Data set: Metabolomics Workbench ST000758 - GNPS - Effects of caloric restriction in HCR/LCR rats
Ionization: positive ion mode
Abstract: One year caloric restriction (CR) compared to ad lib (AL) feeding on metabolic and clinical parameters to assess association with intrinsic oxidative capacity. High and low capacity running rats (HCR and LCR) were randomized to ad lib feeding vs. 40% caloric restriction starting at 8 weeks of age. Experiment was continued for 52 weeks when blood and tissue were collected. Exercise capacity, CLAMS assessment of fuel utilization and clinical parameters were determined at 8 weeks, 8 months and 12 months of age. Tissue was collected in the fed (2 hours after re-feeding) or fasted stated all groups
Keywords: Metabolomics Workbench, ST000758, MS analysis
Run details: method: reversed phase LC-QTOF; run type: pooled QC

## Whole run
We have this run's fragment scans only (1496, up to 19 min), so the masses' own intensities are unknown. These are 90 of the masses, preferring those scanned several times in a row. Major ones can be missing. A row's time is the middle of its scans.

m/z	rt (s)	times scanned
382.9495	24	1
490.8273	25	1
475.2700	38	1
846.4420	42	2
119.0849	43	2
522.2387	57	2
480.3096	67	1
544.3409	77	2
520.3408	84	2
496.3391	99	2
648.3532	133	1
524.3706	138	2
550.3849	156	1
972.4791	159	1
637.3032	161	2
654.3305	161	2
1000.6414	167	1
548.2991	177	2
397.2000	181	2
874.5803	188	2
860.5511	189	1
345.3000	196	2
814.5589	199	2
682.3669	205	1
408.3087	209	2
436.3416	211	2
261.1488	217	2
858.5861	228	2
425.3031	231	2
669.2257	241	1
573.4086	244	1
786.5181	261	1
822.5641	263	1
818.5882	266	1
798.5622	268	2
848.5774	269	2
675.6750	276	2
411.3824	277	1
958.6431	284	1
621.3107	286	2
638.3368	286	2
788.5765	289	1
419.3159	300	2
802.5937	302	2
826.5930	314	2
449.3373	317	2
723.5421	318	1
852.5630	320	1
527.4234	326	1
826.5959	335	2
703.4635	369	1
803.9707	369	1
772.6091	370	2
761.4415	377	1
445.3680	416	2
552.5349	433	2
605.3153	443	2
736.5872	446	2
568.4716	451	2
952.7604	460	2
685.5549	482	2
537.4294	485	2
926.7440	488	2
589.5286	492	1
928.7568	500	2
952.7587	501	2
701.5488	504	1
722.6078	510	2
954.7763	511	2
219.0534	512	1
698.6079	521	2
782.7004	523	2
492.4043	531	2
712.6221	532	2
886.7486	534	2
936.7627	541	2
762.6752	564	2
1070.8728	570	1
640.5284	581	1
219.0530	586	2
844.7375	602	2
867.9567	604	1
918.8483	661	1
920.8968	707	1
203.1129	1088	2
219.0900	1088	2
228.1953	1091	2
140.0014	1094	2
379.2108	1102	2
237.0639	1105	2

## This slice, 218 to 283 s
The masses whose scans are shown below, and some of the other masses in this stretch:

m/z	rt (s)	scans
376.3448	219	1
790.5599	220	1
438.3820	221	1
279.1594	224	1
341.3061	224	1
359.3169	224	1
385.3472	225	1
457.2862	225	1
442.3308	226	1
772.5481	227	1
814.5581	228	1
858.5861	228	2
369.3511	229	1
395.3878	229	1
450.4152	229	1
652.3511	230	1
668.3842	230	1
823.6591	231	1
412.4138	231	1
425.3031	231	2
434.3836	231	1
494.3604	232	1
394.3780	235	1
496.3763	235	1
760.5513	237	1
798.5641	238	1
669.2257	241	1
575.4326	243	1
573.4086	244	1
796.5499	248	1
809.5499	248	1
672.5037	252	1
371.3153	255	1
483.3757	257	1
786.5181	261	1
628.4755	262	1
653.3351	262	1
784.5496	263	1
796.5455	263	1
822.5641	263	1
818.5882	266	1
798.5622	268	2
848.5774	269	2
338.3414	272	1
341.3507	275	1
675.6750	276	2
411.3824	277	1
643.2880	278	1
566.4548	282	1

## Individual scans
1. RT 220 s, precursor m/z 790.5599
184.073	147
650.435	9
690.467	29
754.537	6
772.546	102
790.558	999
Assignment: Ion formula probably C42H81NO10P+.
Fragment ions:
  790.558 = C42H81NO10P+ precursor
  772.546 = C42H79NO9P+ loss of H2O
  754.537 = C42H77NO8P+ loss of 2 H2O
  690.467 = C40H67O7P+•
  184.073 = C5H15NO4P+

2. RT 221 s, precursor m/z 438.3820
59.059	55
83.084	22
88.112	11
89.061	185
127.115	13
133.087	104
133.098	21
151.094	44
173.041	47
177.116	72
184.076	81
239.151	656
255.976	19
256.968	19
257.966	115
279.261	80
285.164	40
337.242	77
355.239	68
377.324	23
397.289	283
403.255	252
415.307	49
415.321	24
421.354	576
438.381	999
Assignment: Ion C23H52NO6+, likely [M+NH4]+ of C23H48O6; structure open.

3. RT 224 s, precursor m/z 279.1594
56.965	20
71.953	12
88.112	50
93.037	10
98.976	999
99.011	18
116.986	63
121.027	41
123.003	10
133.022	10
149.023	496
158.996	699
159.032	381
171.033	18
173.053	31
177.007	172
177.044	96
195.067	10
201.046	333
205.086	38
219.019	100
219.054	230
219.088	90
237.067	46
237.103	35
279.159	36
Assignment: Probably not a sample metabolite as such: calcium adduct ion, CaC10H27N2O4+.

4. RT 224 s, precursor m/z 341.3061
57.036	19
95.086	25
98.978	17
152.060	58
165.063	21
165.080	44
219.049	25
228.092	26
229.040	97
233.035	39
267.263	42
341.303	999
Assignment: Ion formula probably C21H41O3+. A better scan would help confirm this.

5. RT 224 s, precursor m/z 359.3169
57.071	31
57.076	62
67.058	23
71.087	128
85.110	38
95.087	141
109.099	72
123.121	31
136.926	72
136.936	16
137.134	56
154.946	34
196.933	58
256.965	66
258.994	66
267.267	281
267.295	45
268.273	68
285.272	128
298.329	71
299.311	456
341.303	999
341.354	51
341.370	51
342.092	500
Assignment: Composition C21H43O4+; not identified further. A better scan would help confirm this.

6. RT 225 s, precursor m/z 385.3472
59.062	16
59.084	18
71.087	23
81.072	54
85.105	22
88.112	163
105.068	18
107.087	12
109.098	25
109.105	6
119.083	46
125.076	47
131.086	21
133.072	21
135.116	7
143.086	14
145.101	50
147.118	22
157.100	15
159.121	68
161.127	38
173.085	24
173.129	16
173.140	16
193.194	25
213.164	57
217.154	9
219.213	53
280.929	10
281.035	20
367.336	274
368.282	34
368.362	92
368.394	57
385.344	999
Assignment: Low-mass fragments fit 147.118 C11H15+, 145.101 C11H13+, 143.086 C11H11+, 131.086 C10H11+, 88.112 C5H14N+. Formula: undetermined. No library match.

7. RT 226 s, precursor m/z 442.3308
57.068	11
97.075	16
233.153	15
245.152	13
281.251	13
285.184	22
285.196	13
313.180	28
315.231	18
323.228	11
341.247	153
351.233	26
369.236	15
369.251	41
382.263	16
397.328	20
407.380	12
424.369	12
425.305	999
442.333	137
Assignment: Ion formula probably C28H44NO3+. This ion alone may not settle the call.
Fragment ions:
  442.333 = C28H44NO3+ precursor
  425.305 = C28H41O3+ loss of NH3
  341.247 = C23H33O2+ loss of C5H11NO

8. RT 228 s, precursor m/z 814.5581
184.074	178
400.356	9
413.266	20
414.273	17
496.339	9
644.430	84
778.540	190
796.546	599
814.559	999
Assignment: Ion formula probably C44H81NO10P+.
Fragment ions:
  814.559 = C44H81NO10P+ precursor
  796.546 = C44H79NO9P+ loss of H2O
  778.540 = C44H77NO8P+ loss of 2 H2O
  644.430 = C34H63NO8P+ loss of C10H18O2
  184.074 = C5H15NO4P+

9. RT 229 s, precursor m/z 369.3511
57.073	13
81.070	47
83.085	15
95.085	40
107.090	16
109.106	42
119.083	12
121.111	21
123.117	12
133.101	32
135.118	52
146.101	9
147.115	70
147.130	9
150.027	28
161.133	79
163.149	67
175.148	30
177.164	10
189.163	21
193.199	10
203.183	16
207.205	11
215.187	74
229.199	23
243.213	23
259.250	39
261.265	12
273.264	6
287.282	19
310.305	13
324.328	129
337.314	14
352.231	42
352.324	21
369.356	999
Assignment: Low-mass fragments fit 163.149 C12H19+, 161.133 C12H17+, 135.118 C10H15+, 133.101 C10H13+, 123.117 C9H15+, 95.085 C7H11+, 83.085 C6H11+, 81.070 C6H9+. Formula: undetermined. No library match.

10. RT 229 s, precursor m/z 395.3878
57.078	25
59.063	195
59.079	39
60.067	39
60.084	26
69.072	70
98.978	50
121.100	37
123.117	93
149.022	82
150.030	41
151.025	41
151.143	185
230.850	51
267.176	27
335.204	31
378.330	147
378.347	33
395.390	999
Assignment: Ion formula probably C26H51O2+. A better scan would help confirm this.

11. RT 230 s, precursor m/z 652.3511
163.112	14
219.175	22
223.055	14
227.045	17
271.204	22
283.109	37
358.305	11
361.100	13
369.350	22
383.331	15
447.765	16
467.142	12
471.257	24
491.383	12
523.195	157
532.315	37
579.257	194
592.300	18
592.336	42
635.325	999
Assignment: Ion formula probably C34H56NO7P2+.
Fragment ions:
  635.325 = C34H53O7P2+ loss of NH3
  592.336 = C32H52NO5P2+ loss of C2H4O2

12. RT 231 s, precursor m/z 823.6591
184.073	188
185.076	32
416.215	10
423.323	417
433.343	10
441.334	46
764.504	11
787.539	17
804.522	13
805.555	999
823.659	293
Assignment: Ion formula probably C54H88NaO4+.

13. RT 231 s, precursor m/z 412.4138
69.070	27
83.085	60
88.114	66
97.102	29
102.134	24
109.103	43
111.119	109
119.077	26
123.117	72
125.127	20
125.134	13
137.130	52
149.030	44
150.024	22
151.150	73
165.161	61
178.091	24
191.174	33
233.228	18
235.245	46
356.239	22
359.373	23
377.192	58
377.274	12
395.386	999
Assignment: Low-mass fragments fit 123.117 C9H15+, 83.085 C6H11+. Formula: undetermined. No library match.

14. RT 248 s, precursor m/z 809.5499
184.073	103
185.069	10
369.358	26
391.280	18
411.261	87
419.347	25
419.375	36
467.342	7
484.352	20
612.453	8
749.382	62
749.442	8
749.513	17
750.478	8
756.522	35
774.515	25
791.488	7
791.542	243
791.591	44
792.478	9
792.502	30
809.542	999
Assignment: Mass differences fit H2O to 791.542, H2O + NH3 to 774.515. Formula: undetermined. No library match.

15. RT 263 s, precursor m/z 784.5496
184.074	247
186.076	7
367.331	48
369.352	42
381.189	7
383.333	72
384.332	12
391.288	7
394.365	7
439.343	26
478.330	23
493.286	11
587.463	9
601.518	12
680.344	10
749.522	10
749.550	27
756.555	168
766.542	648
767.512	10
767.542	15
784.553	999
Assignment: Mass differences fit H2O to 766.542, CO to 756.555. Formula: undetermined. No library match.

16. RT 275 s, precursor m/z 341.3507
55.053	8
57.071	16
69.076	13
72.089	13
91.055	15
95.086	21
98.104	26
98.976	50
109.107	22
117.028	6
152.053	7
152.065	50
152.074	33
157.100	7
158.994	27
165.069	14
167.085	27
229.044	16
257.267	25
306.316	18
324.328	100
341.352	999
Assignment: Mass differences fit H2O + NH3 to 306.316. Low-mass fragments fit 95.086 C7H11+, 91.055 C7H7+, 57.071 C4H9+. Formula: undetermined. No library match.

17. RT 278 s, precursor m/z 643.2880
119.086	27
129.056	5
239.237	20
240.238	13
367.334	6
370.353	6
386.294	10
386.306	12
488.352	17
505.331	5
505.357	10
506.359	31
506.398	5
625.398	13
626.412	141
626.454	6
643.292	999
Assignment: Ion formula probably C33H50NaO7P2+. This ion alone may not settle the call.

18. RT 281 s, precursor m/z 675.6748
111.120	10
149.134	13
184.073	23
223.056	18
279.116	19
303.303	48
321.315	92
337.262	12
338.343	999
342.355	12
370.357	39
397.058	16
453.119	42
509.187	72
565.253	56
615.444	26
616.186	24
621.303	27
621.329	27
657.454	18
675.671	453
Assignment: Likely the lipid FA 22:1 amide (C22H43NO, [2M+H]+). This ion alone may not settle the call.
Fragment ions:
  675.671 = C44H87N2O2+ precursor
  338.343 = C22H44NO+
  321.315 = C22H41O+
  303.303 = C17H39N2O2+

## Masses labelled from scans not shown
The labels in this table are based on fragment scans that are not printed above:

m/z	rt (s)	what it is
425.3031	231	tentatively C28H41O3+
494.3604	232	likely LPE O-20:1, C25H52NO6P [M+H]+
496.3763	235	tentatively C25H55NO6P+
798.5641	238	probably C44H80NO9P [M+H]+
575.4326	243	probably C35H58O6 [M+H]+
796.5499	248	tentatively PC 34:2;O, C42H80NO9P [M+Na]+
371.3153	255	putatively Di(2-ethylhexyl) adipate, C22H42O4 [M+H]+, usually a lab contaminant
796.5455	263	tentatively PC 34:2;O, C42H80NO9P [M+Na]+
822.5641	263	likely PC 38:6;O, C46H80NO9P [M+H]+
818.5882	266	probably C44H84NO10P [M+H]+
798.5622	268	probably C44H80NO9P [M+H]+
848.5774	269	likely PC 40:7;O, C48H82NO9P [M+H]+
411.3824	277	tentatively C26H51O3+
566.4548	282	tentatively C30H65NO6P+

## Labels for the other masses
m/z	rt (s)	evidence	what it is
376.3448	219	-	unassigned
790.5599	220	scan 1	tentatively C42H81NO10P+
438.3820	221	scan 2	probably C23H48O6 [M+NH4]+
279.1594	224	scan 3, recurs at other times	probably a calcium adduct ion (perhaps background, or a peak's tail)
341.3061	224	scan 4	tentatively C21H41O3+
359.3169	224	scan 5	probably C21H43O4+
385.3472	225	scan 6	unassigned
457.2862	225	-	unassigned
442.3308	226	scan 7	tentatively C28H44NO3+
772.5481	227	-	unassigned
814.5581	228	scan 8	tentatively C44H81NO10P+
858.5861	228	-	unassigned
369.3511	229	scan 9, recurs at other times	unassigned (perhaps background, or a peak's tail)
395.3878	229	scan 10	tentatively C26H51O2+
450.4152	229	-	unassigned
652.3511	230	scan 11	tentatively C34H56NO7P2+
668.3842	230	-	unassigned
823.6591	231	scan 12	tentatively C54H88NaO4+
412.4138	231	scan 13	unassigned
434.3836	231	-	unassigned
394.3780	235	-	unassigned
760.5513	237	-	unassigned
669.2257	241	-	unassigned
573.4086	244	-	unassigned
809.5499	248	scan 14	unassigned
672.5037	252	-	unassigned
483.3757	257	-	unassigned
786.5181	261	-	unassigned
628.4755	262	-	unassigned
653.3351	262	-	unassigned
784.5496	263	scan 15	unassigned
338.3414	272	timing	probably [M+H]+ of the molecule that gives 675.6750 (likely FA 22:1 amide), usually a lab contaminant
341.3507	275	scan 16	unassigned
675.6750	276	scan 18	likely FA 22:1 amide, C22H43NO [2M+H]+, usually a lab contaminant
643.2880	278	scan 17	tentatively C33H50NaO7P2+

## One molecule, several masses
- At 276 s, 2 masses probably come from one molecule, likely FA 22:1 amide (C22H43NO), usually a lab contaminant: 675.6750 [2M+H]+ and 338.3414 [M+H]+.